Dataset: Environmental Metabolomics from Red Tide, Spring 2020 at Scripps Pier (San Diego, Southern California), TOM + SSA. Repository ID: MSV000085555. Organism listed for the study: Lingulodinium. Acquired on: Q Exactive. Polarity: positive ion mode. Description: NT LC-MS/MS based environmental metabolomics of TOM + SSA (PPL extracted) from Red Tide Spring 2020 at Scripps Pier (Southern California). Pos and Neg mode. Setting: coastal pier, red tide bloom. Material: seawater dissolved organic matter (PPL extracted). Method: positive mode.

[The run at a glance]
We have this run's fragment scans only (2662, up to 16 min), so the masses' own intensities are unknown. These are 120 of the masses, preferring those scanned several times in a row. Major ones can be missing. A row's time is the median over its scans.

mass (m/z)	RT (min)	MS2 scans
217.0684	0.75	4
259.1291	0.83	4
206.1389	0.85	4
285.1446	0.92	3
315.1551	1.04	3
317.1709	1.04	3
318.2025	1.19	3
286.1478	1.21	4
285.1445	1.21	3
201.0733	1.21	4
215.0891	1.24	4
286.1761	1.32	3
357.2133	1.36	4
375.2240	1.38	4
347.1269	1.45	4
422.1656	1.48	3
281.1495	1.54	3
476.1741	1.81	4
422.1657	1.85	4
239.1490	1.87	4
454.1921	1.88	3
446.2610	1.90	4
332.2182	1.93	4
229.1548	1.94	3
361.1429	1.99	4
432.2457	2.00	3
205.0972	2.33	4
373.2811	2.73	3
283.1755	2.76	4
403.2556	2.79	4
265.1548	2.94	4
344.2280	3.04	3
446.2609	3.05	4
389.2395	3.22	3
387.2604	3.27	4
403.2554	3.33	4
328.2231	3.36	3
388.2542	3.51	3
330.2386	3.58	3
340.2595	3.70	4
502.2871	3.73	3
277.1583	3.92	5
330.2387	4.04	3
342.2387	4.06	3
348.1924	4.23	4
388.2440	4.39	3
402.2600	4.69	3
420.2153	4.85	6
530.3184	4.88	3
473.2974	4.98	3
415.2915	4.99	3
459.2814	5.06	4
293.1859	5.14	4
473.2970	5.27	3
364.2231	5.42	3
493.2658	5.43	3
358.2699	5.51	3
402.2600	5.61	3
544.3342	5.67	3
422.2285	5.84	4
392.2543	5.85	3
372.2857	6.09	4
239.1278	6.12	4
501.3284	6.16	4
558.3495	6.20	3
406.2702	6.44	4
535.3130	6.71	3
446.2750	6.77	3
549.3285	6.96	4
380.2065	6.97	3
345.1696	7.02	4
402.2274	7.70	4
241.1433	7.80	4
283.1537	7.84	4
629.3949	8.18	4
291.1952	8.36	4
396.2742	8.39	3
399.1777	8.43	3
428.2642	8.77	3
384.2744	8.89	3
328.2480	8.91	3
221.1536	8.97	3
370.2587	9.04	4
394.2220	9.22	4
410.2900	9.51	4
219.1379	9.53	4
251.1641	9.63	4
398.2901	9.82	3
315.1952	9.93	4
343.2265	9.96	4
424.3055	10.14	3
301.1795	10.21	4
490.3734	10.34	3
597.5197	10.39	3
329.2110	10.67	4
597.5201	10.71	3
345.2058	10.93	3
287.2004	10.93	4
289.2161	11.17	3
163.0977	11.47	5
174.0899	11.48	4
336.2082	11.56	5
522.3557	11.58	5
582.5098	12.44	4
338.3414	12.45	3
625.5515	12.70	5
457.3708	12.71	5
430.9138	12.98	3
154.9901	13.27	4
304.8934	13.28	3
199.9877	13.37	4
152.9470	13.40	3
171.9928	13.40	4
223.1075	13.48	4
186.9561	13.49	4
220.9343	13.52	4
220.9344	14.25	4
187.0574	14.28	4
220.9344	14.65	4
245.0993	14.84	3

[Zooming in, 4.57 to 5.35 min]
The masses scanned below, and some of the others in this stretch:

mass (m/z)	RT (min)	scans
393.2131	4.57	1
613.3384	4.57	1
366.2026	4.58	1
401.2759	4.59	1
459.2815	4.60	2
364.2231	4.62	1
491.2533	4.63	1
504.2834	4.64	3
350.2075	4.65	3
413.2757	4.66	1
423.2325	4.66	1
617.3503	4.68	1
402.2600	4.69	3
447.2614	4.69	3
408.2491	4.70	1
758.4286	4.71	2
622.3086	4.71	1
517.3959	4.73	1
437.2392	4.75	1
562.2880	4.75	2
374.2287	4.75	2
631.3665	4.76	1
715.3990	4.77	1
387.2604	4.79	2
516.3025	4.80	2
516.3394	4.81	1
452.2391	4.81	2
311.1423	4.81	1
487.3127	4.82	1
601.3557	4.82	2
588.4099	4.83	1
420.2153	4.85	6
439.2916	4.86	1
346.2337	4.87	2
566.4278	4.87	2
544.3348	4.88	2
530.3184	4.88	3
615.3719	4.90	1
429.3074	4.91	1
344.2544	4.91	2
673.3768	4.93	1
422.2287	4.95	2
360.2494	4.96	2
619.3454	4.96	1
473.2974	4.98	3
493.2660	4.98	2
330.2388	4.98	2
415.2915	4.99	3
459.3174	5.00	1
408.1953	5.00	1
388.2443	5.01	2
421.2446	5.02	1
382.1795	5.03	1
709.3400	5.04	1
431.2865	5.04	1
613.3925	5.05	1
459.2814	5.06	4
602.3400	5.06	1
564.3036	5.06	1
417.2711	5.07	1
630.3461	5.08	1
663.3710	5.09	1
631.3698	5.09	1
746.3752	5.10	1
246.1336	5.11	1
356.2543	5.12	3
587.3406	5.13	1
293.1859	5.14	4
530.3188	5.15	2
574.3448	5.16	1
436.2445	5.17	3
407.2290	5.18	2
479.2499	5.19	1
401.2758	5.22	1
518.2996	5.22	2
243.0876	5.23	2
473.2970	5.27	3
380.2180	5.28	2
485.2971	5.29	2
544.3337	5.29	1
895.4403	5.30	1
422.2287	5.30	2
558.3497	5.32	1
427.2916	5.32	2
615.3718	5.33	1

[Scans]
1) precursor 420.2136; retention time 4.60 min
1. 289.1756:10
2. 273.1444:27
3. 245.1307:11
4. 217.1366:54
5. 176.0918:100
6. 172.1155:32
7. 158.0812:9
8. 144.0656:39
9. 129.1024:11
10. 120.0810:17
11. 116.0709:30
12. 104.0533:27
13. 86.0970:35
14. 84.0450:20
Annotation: By mass alone: 158.0812 C7H12NO3+, 144.0656 C6H10NO3+, 129.1024 C6H13N2O+, 116.0709 C5H10NO2+, 86.0970 C5H12N+, 84.0450 C4H6NO+.

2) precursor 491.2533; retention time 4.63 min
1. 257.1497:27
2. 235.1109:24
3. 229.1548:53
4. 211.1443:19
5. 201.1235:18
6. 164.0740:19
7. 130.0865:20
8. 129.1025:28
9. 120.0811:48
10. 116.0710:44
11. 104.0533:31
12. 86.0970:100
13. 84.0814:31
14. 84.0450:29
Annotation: By mass alone: 130.0865 C6H12NO2+, 129.1025 C6H13N2O+, 116.0710 C5H10NO2+, 86.0970 C5H12N+, 84.0814 C5H10N+, 84.0450 C4H6NO+.

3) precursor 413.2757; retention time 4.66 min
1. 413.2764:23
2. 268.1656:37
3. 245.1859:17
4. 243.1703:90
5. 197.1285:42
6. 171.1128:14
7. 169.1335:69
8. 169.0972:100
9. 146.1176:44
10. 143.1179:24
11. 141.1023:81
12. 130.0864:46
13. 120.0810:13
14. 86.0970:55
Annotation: Ion C20H37N4O5+, likely [M+H]+ of C20H36N4O5; structure open. Estimated probability 0.84.
Peak formulas, by exact mass:
- 86.0970: C5H12N+
- 130.0864: C6H12NO2+
- 141.1023: C7H13N2O+
- 143.1179: C7H15N2O+
- 146.1176: C7H16NO2+
- 169.0972: C8H13N2O2+
- 169.1335: C9H17N2O+
- 171.1128: C8H15N2O2+
- 197.1285: C10H17N2O2+
- 243.1703: C12H23N2O3+
- 245.1859: C12H25N2O3+
- 268.1656: C13H22N3O3+
- 413.2764: precursor

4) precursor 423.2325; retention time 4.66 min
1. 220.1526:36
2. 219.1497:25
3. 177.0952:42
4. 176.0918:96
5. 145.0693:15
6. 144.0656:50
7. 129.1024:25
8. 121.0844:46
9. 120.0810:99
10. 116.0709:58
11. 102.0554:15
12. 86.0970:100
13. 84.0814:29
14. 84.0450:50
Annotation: Ion formula probably C21H32N3O6+. The selected precursor is its M+1 isotope peak. Estimated probability 0.65.

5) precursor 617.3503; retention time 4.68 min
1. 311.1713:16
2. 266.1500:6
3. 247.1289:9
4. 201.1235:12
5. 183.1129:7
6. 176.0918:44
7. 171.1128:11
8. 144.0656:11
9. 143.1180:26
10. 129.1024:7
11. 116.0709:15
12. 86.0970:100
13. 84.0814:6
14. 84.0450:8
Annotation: Ranked ion formulas (unconfirmed): C27H49N6O10+ 0.42. By mass alone: 171.1128 C8H15N2O2+, 144.0656 C6H10NO3+, 143.1180 C7H15N2O+, 129.1024 C6H13N2O+, 116.0709 C5H10NO2+, 86.0970 C5H12N+, 84.0814 C5H10N+, 84.0450 C4H6NO+.

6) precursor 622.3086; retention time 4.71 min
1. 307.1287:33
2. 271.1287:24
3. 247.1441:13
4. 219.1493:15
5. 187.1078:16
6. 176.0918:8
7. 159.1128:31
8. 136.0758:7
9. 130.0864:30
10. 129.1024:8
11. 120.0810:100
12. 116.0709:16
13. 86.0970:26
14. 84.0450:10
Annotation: Ion C29H44N5O10+, likely [M+H]+ of C29H43N5O10; structure open. Estimated probability 0.79.
Peak formulas, by exact mass:
- 84.0450: C4H6NO+
- 86.0970: C5H12N+
- 116.0709: C5H10NO2+
- 129.1024: C6H13N2O+
- 130.0864: C6H12NO2+
- 136.0758: C8H10NO+
- 159.1128: C7H15N2O2+
- 176.0918: C7H14NO4+
- 187.1078: C8H15N2O3+
- 219.1493: C13H19N2O+
- 247.1441: C14H19N2O2+
- 271.1287: C12H19N2O5+
- 307.1287: C15H19N2O5+

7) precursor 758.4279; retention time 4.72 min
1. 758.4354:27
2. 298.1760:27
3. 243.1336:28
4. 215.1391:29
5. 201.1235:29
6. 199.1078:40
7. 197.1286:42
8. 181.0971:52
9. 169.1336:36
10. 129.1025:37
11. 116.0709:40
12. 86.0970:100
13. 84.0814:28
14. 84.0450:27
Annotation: Ion C34H60N7O12+, likely [M+H]+ of C34H59N7O12; structure open. Estimated probability 0.83.
Peak formulas, by exact mass:
- 84.0450: C4H6NO+
- 84.0814: C5H10N+
- 86.0970: C5H12N+
- 116.0709: C5H10NO2+
- 129.1025: C6H13N2O+
- 169.1336: C9H17N2O+
- 181.0971: C9H13N2O2+
- 197.1286: C10H17N2O2+
- 199.1078: C9H15N2O3+
- 201.1235: C9H17N2O3+
- 215.1391: C10H19N2O3+
- 243.1336: C11H19N2O4+
- 298.1760: C14H24N3O4+
- 758.4354: precursor

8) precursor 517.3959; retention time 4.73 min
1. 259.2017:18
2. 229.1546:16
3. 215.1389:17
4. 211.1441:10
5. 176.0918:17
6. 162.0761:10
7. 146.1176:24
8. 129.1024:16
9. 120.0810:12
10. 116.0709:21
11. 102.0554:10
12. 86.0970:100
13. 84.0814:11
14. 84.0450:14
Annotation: Composition C26H53N4O6+; not identified further. This scan alone may not settle the call. Estimated probability 0.92.
Peak formulas, by exact mass:
- 84.0450: C4H6NO+
- 84.0814: C5H10N+
- 86.0970: C5H12N+
- 102.0554: C4H8NO2+
- 116.0709: C5H10NO2+
- 129.1024: C6H13N2O+
- 146.1176: C7H16NO2+
- 162.0761: C6H12NO4+
- 176.0918: C7H14NO4+
- 211.1441: C11H19N2O2+
- 215.1389: C10H19N2O3+
- 229.1546: C11H21N2O3+
- 259.2017: C13H27N2O3+

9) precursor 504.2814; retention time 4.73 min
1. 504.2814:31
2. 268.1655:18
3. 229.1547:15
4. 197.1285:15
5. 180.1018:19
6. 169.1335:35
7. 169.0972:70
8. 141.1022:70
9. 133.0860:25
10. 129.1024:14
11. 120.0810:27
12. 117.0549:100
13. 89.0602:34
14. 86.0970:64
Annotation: Ion C25H38N5O6+, likely [M+H]+ of C25H37N5O6; structure open. This scan alone may not settle the call. Estimated probability 0.85.
Peak formulas, by exact mass:
- 86.0970: C5H12N+
- 117.0549: C5H9O3+
- 129.1024: C6H13N2O+
- 141.1022: C7H13N2O+
- 169.0972: C8H13N2O2+
- 169.1335: C9H17N2O+
- 180.1018: C10H14NO2+
- 197.1285: C10H17N2O2+
- 229.1547: C11H21N2O3+
- 268.1655: C13H22N3O3+
- 504.2814: precursor
Ranked candidates for C25H37N5O6 [M+H]+:
- CC(C)CC(N)C(=O)NC(CCC(N)=O)C(=O)NC(Cc1ccccc1)C(=O)N1CCCC1C(=O)O (in silico) (14%)
- other (86%)

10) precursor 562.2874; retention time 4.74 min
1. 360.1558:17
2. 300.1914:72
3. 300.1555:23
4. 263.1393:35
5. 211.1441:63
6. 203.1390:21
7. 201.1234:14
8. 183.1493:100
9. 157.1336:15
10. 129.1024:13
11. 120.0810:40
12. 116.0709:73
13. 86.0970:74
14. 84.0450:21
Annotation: Ranked ion formulas (unconfirmed): C27H40N5O8+ 0.21. By mass alone: 157.1336 C8H17N2O+, 129.1024 C6H13N2O+, 116.0709 C5H10NO2+, 86.0970 C5H12N+, 84.0450 C4H6NO+.

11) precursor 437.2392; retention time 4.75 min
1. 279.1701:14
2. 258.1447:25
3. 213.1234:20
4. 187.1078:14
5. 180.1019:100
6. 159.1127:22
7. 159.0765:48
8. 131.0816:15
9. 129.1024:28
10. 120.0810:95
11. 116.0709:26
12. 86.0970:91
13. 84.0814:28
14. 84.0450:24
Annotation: Ion C21H33N4O6+, likely [M+H]+ of C21H32N4O6; structure open. Estimated probability 0.79.
Peak formulas, by exact mass:
- 84.0450: C4H6NO+
- 84.0814: C5H10N+
- 86.0970: C5H12N+
- 116.0709: C5H10NO2+
- 129.1024: C6H13N2O+
- 131.0816: C5H11N2O2+
- 159.0765: C6H11N2O3+
- 159.1127: C7H15N2O2+
- 180.1019: C10H14NO2+
- 187.1078: C8H15N2O3+
- 213.1234: C10H17N2O3+
- 258.1447: C11H20N3O4+
- 279.1701: C15H23N2O3+

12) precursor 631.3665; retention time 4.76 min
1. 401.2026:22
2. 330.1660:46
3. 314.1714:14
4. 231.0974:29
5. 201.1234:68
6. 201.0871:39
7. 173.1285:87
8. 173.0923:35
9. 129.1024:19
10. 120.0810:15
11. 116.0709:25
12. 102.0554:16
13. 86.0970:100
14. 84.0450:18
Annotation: Ion C28H51N6O10+, likely [M+H]+ of C28H50N6O10; structure open. Estimated probability 0.82.
Peak formulas, by exact mass:
- 84.0450: C4H6NO+
- 86.0970: C5H12N+
- 102.0554: C4H8NO2+
- 116.0709: C5H10NO2+
- 129.1024: C6H13N2O+
- 173.0923: C7H13N2O3+
- 173.1285: C8H17N2O2+
- 201.0871: C8H13N2O4+
- 201.1234: C9H17N2O3+
- 231.0974: C9H15N2O5+
- 314.1714: C14H24N3O5+
- 330.1660: C14H24N3O6+
- 401.2026: C17H29N4O7+

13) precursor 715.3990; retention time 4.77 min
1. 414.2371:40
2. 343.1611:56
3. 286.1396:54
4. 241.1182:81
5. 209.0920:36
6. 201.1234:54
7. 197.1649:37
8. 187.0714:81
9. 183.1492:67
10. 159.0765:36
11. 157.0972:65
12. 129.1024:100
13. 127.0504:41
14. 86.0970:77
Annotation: By mass alone: 159.0765 C6H11N2O3+, 157.0972 C7H13N2O2+, 129.1024 C6H13N2O+, 127.0504 C5H7N2O2+, 86.0970 C5H12N+.

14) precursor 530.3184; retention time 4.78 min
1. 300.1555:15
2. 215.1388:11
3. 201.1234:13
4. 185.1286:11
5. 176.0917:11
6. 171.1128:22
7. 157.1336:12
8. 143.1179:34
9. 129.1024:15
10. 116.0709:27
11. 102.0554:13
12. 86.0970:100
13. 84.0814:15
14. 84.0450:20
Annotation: Ion C24H44N5O8+, likely [M+H]+ of C24H43N5O8; structure open. Estimated probability 0.80.
Peak formulas, by exact mass:
- 84.0450: C4H6NO+
- 84.0814: C5H10N+
- 86.0970: C5H12N+
- 102.0554: C4H8NO2+
- 116.0709: C5H10NO2+
- 129.1024: C6H13N2O+
- 143.1179: C7H15N2O+
- 157.1336: C8H17N2O+
- 171.1128: C8H15N2O2+
- 176.0917: C7H14NO4+
- 185.1286: C9H17N2O2+
- 201.1234: C9H17N2O3+
- 215.1388: C10H19N2O3+
- 300.1555: C13H22N3O5+

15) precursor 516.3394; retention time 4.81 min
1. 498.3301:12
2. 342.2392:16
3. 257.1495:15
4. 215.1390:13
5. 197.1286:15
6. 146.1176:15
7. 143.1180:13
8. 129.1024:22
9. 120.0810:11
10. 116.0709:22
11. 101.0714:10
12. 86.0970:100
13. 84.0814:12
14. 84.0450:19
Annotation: Ion formula probably C24H46N5O7+. Estimated probability 0.60.
Peak formulas, by exact mass:
- 84.0450: C4H6NO+
- 84.0814: C5H10N+
- 86.0970: C5H12N+
- 101.0714: C4H9N2O+
- 116.0709: C5H10NO2+
- 129.1024: C6H13N2O+
- 143.1180: C7H15N2O+
- 146.1176: C7H16NO2+
- 197.1286: C10H17N2O2+
- 215.1390: C10H19N2O3+
- 257.1495: C12H21N2O4+
- 342.2392: C17H32N3O4+
- 498.3301: C24H44N5O6+ (loss of H2O)

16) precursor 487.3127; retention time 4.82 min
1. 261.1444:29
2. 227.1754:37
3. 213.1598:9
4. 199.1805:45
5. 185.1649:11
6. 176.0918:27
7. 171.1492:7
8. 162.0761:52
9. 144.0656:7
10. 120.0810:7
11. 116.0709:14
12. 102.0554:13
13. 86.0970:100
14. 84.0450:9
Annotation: Ion formula probably C23H43N4O7+. Estimated probability 0.51.
Peak formulas, by exact mass:
- 84.0450: C4H6NO+
- 86.0970: C5H12N+
- 102.0554: C4H8NO2+
- 116.0709: C5H10NO2+
- 144.0656: C6H10NO3+
- 162.0761: C6H12NO4+
- 171.1492: C9H19N2O+
- 176.0918: C7H14NO4+
- 185.1649: C10H21N2O+
- 199.1805: C11H23N2O+
- 213.1598: C11H21N2O2+
- 227.1754: C12H23N2O2+
- 261.1444: C11H21N2O5+

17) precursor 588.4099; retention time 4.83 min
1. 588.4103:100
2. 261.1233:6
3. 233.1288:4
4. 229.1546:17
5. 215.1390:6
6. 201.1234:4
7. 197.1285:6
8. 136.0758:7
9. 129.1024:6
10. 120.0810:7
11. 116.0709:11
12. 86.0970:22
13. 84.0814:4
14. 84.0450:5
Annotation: Tentatively O=C1CCCCCNC(=O)CCCCCNC(=O)CCCCCNC(=O)CCCCCNC(=O)CCCCCN1 (C30H55N5O5, [M+Na]+). Another ion of the same compound would help confirm this. Estimated probability 0.53.
Peak formulas, by exact mass:
- 84.0450: C4H6NO+
- 84.0814: C5H10N+
- 86.0970: C5H12N+
- 116.0709: C5H10NO2+
- 129.1024: C6H13N2O+
- 136.0758: C8H10NO+
- 197.1285: C10H17N2O2+
- 201.1234: C9H17N2O3+
- 215.1390: C10H19N2O3+
- 229.1546: C11H21N2O3+
- 233.1288: C13H17N2O2+
- 261.1233: C14H17N2O3+
- 588.4103: precursor

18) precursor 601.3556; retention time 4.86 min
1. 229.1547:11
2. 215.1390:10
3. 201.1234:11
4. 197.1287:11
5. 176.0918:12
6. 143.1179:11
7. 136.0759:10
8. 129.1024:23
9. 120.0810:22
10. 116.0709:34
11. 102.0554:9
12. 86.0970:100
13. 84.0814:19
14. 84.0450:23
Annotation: Ranked ion formulas (unconfirmed): C27H49N6O9+ 0.38. By mass alone: 143.1179 C7H15N2O+, 136.0759 C8H10NO+, 129.1024 C6H13N2O+, 116.0709 C5H10NO2+, 102.0554 C4H8NO2+, 86.0970 C5H12N+, 84.0814 C5H10N+, 84.0450 C4H6NO+.

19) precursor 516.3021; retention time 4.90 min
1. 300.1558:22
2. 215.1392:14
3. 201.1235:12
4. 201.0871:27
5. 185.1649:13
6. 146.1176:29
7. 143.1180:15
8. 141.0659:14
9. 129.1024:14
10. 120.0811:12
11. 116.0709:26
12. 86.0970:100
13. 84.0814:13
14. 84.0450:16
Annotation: Ion formula probably C23H42N5O8+. This spectrum alone may not be enough to confirm it. Estimated probability 0.68.
Peak formulas, by exact mass:
- 84.0450: C4H6NO+
- 84.0814: C5H10N+
- 86.0970: C5H12N+
- 116.0709: C5H10NO2+
- 129.1024: C6H13N2O+
- 141.0659: C6H9N2O2+
- 143.1180: C7H15N2O+
- 146.1176: C7H16NO2+
- 185.1649: C10H21N2O+
- 201.0871: C8H13N2O4+
- 201.1235: C9H17N2O3+
- 215.1392: C10H19N2O3+
- 300.1558: C13H22N3O5+

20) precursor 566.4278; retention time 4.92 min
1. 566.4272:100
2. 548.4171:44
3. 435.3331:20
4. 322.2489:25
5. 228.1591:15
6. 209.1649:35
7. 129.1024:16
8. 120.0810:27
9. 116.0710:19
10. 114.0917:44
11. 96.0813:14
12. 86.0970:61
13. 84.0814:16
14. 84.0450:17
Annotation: Elutes with scan 17, and together they fit one molecule, C30H55N5O5, as [M+Na]+ there and [M+H]+ here. That would make the ion C30H56N5O5+.
Peak formulas, by exact mass:
- 84.0450: C4H6NO+
- 84.0814: C5H10N+
- 86.0970: C5H12N+
- 96.0813: C6H10N+
- 114.0917: C6H12NO+
- 116.0710: C5H10NO2+
- 129.1024: C6H13N2O+
- 209.1649: C12H21N2O+
- 228.1591: C12H22NO3+
- 322.2489: C18H32N3O2+
- 435.3331: C24H43N4O3+
- 548.4171: C30H54N5O4+ (loss of H2O)
- 566.4272: precursor
Ranked candidates for C30H55N5O5 [M+H]+:
- O=C1CCCCCNC(=O)CCCCCNC(=O)CCCCCNC(=O)CCCCCNC(=O)CCCCCN1 (41%)
- other (59%)

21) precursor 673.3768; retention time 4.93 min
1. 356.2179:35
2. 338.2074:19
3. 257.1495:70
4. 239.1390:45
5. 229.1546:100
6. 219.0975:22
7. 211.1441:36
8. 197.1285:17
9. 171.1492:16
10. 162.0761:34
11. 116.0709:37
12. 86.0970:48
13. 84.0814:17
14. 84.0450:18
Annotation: Ion C30H53N6O11+, likely [M+H]+ of C30H52N6O11; structure open. Estimated probability 0.81.
Peak formulas, by exact mass:
- 84.0450: C4H6NO+
- 84.0814: C5H10N+
- 86.0970: C5H12N+
- 116.0709: C5H10NO2+
- 162.0761: C6H12NO4+
- 171.1492: C9H19N2O+
- 197.1285: C10H17N2O2+
- 211.1441: C11H19N2O2+
- 219.0975: C8H15N2O5+
- 229.1546: C11H21N2O3+
- 239.1390: C12H19N2O3+
- 257.1495: C12H21N2O4+
- 338.2074: C17H28N3O4+
- 356.2179: C17H30N3O5+

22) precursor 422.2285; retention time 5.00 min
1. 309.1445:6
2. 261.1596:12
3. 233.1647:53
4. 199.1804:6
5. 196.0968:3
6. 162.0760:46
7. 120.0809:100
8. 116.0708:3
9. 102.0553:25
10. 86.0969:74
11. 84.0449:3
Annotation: Ion C21H32N3O6+, likely [M+H]+ of C21H31N3O6; structure open. Estimated probability 0.99.
Peak formulas, by exact mass:
- 86.0969: C5H12N+
- 102.0553: C4H8NO2+
- 162.0760: C6H12NO4+
- 199.1804: C11H23N2O+
- 233.1647: C14H21N2O+
- 261.1596: C15H21N2O2+
- 309.1445: C15H21N2O5+

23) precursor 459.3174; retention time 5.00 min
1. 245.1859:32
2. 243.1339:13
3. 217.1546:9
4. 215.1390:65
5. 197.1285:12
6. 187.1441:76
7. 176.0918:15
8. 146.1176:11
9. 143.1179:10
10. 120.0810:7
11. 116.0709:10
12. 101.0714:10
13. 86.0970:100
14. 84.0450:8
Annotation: Ion C22H43N4O6+, likely [M+H]+ of C22H42N4O6; structure open. Estimated probability 0.96.
Peak formulas, by exact mass:
- 84.0450: C4H6NO+
- 86.0970: C5H12N+
- 101.0714: C4H9N2O+
- 116.0709: C5H10NO2+
- 143.1179: C7H15N2O+
- 146.1176: C7H16NO2+
- 176.0918: C7H14NO4+
- 187.1441: C9H19N2O2+
- 197.1285: C10H17N2O2+
- 215.1390: C10H19N2O3+
- 217.1546: C10H21N2O3+
- 243.1339: C11H19N2O4+
- 245.1859: C12H25N2O3+

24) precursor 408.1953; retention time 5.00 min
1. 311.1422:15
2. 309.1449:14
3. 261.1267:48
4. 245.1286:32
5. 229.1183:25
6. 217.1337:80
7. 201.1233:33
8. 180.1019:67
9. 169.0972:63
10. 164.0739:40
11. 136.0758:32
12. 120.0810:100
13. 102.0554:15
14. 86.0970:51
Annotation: Ranked ion formulas (unconfirmed): C20H30N3O4S+ 0.53. Top candidate: [M+H]+ of C20H29N3O4S. If C20H30N3O4S+: fragments: 311.1422 C15H23N2O3S+, 245.1286 C14H17N2O2+, 229.1183 C10H17N2O4+, 217.1337 C13H17N2O+, 201.1233 C9H17N2O3+, 180.1019 C10H14NO2+, 169.0972 C8H13N2O2+, 164.0739 C6H14NO2S+, 136.0758 C8H10NO+, 102.0554 C4H8NO2+, 86.0970 C5H12N+.

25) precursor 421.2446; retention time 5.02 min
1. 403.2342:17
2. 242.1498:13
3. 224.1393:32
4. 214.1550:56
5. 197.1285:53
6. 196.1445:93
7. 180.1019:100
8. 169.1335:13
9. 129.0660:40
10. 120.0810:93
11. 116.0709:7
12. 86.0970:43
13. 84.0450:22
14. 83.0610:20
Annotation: Ion C21H33N4O5+, likely [M+H]+ of C21H32N4O5; structure open. Estimated probability 1.00. Likely class: Polypeptides.
Peak formulas, by exact mass:
- 83.0610: C4H7N2+
- 84.0450: C4H6NO+
- 86.0970: C5H12N+
- 116.0709: C5H10NO2+
- 129.0660: C5H9N2O2+
- 169.1335: C9H17N2O+
- 180.1019: C10H14NO2+
- 196.1445: C10H18N3O+
- 197.1285: C10H17N2O2+
- 214.1550: C10H20N3O2+
- 224.1393: C11H18N3O2+
- 242.1498: C11H20N3O3+
- 403.2342: C21H31N4O4+ (loss of H2O)
Ranked candidates for C21H32N4O5 [M+H]+:
- COC(=O)C(Cc1ccccc1)NC(=O)C(CC(C)C)NC(=O)C(N)CCC(N)=O (in silico) (17%)
- other (83%)

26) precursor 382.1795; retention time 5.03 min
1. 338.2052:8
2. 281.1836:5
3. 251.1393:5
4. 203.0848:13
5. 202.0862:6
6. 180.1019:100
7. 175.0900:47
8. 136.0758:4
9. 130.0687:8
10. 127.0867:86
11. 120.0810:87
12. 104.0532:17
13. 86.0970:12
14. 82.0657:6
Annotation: Ion C18H28N3O4S+, likely [M+H]+ of C18H27N3O4S; structure open. Estimated probability 1.00. Likely class: Polypeptides.
Peak formulas, by exact mass:
- 82.0657: C5H8N+
- 86.0970: C5H12N+
- 104.0532: C4H10NS+
- 127.0867: C6H11N2O+
- 130.0687: C6H12NS+
- 136.0758: C8H10NO+
- 175.0900: C7H15N2OS+
- 180.1019: C10H14NO2+
- 202.0862: C12H12NO2+
- 251.1393: C13H19N2O3+
Ranked candidates for C18H27N3O4S [M+H]+:
- COC(=O)C(Cc1ccccc1)NC(=O)C(CCSC)NC(=O)C(C)N (in silico) (12%)
- other (88%)

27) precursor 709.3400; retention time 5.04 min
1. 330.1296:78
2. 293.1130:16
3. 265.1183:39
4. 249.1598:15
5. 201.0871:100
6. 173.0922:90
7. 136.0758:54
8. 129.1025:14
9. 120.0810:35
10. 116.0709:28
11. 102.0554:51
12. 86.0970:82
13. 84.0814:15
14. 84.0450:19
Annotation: By mass alone: 173.0922 C7H13N2O3+, 136.0758 C8H10NO+, 129.1025 C6H13N2O+, 116.0709 C5H10NO2+, 102.0554 C4H8NO2+, 86.0970 C5H12N+, 84.0814 C5H10N+, 84.0450 C4H6NO+.

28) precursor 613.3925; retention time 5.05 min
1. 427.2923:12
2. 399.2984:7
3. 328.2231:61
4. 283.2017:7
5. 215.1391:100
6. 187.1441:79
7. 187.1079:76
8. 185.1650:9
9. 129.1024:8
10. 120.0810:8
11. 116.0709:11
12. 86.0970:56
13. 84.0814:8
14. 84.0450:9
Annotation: [M+H]+ of C29H52N6O8; a weak lead is CCC(C)C(NC(=O)C(N)C(C)O)C(=O)NC(CC(C)C)C(=O)NC(C)C(=O)N1CCCC1C(=O)NC(C(=O)O)C(C)C or something close to it. Estimated probability 0.50.
Peak formulas, by exact mass:
- 84.0450: C4H6NO+
- 84.0814: C5H10N+
- 86.0970: C5H12N+
- 116.0709: C5H10NO2+
- 129.1024: C6H13N2O+
- 185.1650: C10H21N2O+
- 187.1079: C8H15N2O3+
- 187.1441: C9H19N2O2+
- 215.1391: C10H19N2O3+
- 283.2017: C15H27N2O3+
- 328.2231: C16H30N3O4+
- 427.2923: C21H39N4O5+

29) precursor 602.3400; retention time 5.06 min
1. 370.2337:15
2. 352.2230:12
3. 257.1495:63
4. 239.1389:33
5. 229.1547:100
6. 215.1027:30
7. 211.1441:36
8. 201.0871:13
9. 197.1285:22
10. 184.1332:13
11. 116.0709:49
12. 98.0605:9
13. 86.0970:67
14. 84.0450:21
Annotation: By mass alone: 116.0709 C5H10NO2+, 98.0605 C5H8NO+, 86.0970 C5H12N+, 84.0450 C4H6NO+.

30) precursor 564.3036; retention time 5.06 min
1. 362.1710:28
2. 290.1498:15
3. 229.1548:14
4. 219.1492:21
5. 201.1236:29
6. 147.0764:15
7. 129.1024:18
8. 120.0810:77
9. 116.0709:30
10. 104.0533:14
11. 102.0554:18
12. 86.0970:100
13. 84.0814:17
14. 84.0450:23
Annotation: Ranked ion formulas (unconfirmed): C27H42N5O8+ 0.08. By mass alone: 147.0764 C5H11N2O3+, 129.1024 C6H13N2O+, 116.0709 C5H10NO2+, 102.0554 C4H8NO2+, 86.0970 C5H12N+, 84.0814 C5H10N+, 84.0450 C4H6NO+.

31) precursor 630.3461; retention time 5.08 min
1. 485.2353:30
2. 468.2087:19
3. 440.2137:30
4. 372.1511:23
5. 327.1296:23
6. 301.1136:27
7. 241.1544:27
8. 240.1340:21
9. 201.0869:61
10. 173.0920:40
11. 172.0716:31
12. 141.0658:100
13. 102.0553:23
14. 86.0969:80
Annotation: Ion C27H48N7O10+, likely [M+H]+ of C27H47N7O10; structure open. Estimated probability 0.94.
Peak formulas, by exact mass:
- 86.0969: C5H12N+
- 102.0553: C4H8NO2+
- 141.0658: C6H9N2O2+
- 172.0716: C6H10N3O3+
- 173.0920: C7H13N2O3+
- 201.0869: C8H13N2O4+
- 240.1340: C11H18N3O3+
- 241.1544: C12H21N2O3+
- 372.1511: C14H22N5O7+
- 440.2137: C19H30N5O7+
- 468.2087: C20H30N5O8+
- 485.2353: C20H33N6O8+

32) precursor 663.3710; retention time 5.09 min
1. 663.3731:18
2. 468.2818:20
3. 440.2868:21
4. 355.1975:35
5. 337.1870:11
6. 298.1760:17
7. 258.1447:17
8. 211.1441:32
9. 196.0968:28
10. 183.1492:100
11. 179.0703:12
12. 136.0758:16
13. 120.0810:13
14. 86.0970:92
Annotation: Ion formula probably C32H51N6O9+. Estimated probability 0.56.
Peak formulas, by exact mass:
- 86.0970: C5H12N+
- 136.0758: C8H10NO+
- 179.0703: C10H11O3+
- 183.1492: C10H19N2O+
- 196.0968: C10H14NO3+
- 211.1441: C11H19N2O2+
- 258.1447: C11H20N3O4+
- 298.1760: C14H24N3O4+
- 468.2818: C22H38N5O6+
- 663.3731: precursor

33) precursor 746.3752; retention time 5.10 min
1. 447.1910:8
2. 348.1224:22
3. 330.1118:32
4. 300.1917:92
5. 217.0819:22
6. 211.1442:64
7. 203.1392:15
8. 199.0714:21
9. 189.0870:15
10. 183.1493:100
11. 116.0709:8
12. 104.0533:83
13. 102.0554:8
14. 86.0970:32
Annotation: By mass alone: 116.0709 C5H10NO2+, 102.0554 C4H8NO2+, 86.0970 C5H12N+.

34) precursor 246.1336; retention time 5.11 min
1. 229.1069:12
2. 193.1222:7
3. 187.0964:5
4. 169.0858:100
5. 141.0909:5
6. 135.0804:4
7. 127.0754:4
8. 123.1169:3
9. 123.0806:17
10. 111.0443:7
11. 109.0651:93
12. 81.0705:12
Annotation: Ion C11H20NO5+, likely [M+NH4]+ of C11H16O5; structure open. Estimated probability 0.99.
Peak formulas, by exact mass:
- 81.0705: C6H9+
- 109.0651: C7H9O+
- 111.0443: C6H7O2+
- 123.0806: C8H11O+
- 127.0754: C7H11O2+
- 135.0804: C9H11O+
- 141.0909: C8H13O2+
- 169.0858: C9H13O3+ (loss of C2H7NO2)
- 187.0964: C9H15O4+ (loss of C2H5NO)
- 229.1069: C11H17O5+ (loss of NH3)

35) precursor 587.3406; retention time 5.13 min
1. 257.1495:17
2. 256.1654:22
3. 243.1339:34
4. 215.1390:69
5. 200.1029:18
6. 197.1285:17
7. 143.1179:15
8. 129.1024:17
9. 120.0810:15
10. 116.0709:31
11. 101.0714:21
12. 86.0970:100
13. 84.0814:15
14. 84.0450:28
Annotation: Ranked ion formulas (unconfirmed): C26H47N6O9+ 0.22. By mass alone: 143.1179 C7H15N2O+, 129.1024 C6H13N2O+, 116.0709 C5H10NO2+, 101.0714 C4H9N2O+, 86.0970 C5H12N+, 84.0814 C5H10N+, 84.0450 C4H6NO+.

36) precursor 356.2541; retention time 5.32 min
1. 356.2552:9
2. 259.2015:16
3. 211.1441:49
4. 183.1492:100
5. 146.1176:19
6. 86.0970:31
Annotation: Ion formula probably C18H34N3O4+. This scan alone may not settle the call. Estimated probability 0.73.
Peak formulas, by exact mass:
- 86.0970: C5H12N+
- 146.1176: C7H16NO2+
- 183.1492: C10H19N2O+
- 211.1441: C11H19N2O2+
- 259.2015: C13H27N2O3+ (loss of C5H7NO)
- 356.2552: precursor

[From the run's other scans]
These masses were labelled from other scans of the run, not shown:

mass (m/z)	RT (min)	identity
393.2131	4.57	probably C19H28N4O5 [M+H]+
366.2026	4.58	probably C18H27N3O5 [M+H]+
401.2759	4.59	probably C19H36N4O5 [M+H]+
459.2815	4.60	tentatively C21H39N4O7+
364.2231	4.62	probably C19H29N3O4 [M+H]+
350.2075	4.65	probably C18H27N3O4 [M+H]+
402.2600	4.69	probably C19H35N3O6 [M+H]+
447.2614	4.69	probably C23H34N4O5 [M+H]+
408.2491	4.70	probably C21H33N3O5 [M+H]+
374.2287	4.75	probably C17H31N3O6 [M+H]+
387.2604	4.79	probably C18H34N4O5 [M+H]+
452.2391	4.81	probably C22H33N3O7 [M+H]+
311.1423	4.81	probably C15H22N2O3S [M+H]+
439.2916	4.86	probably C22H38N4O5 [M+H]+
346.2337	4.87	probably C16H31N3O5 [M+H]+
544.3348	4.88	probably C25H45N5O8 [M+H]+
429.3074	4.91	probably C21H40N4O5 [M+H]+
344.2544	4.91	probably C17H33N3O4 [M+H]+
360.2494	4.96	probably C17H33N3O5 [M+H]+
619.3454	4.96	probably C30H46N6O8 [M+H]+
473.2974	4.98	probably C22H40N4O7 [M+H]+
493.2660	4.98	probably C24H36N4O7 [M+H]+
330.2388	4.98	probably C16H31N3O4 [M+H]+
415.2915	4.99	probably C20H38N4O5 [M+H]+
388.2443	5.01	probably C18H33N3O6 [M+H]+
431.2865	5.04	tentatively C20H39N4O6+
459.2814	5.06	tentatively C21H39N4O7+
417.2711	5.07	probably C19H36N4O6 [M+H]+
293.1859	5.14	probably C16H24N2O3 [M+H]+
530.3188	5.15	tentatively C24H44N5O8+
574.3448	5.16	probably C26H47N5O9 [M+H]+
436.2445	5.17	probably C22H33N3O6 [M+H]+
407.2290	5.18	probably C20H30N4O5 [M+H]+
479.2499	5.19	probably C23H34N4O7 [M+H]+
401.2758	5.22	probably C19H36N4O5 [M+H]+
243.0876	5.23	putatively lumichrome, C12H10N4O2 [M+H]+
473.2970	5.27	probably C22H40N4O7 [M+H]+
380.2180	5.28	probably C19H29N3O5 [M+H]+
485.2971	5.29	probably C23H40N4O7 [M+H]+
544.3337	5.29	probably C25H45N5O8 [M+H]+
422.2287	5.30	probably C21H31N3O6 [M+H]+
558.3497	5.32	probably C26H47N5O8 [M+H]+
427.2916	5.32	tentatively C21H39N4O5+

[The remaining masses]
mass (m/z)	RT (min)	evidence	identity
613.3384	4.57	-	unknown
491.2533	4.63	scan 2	unknown
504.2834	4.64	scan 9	probably C25H37N5O6 [M+H]+
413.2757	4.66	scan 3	probably C20H36N4O5 [M+H]+
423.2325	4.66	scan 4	perhaps an isotope peak of C21H32N3O6+
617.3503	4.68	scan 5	unknown
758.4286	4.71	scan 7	probably C34H59N7O12 [M+H]+
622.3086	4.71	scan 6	probably C29H43N5O10 [M+H]+
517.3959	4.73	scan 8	probably C26H53N4O6+
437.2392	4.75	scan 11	probably C21H32N4O6 [M+H]+
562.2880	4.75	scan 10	unknown
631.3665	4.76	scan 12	probably C28H50N6O10 [M+H]+
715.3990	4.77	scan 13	unknown
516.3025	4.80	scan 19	tentatively C23H42N5O8+
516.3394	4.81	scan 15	tentatively C24H46N5O7+
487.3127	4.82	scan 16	tentatively C23H43N4O7+
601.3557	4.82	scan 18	unknown
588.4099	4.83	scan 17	tentatively O=C1CCCCCNC(=O)CCCCCNC(=O)CCCCCNC(=O)CCCCCNC(=O)CCCCCN1, C30H55N5O5 [M+Na]+, usually a lab contaminant
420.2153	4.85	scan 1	unknown
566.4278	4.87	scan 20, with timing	probably [M+H]+ of the molecule that gives 588.4099 (C30H55N5O5), usually a lab contaminant
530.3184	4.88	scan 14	probably C24H43N5O8 [M+H]+
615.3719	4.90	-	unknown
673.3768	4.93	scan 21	probably C30H52N6O11 [M+H]+
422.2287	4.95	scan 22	probably C21H31N3O6 [M+H]+
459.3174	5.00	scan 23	probably C22H42N4O6 [M+H]+
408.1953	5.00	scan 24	unknown
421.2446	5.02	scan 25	probably C21H32N4O5 [M+H]+
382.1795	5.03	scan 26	probably C18H27N3O4S [M+H]+
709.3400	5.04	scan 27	unknown
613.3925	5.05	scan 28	tentatively CCC(C)C(NC(=O)C(N)C(C)O)C(=O)NC(CC(C)C)C(=O)NC(C)C(=O)N1CCCC1C(=O)NC(C(=O)O)C(C)C or an isomer, C29H52N6O8 [M+H]+
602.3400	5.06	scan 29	unknown
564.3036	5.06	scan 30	unknown
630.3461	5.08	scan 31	probably C27H47N7O10 [M+H]+
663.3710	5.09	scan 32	tentatively C32H51N6O9+
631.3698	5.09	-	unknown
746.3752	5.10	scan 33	unknown
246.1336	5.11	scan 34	probably C11H16O5 [M+NH4]+
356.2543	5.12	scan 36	tentatively C18H34N3O4+
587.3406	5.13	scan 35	unknown
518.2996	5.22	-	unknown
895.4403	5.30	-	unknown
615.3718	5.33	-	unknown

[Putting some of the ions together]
- At 4.83 min, 2 masses probably come from one molecule, tentatively O=C1CCCCCNC(=O)CCCCCNC(=O)CCCCCNC(=O)CCCCCNC(=O)CCCCCN1 (C30H55N5O5), usually a lab contaminant: 588.4099 [M+Na]+ and 566.4278 [M+H]+.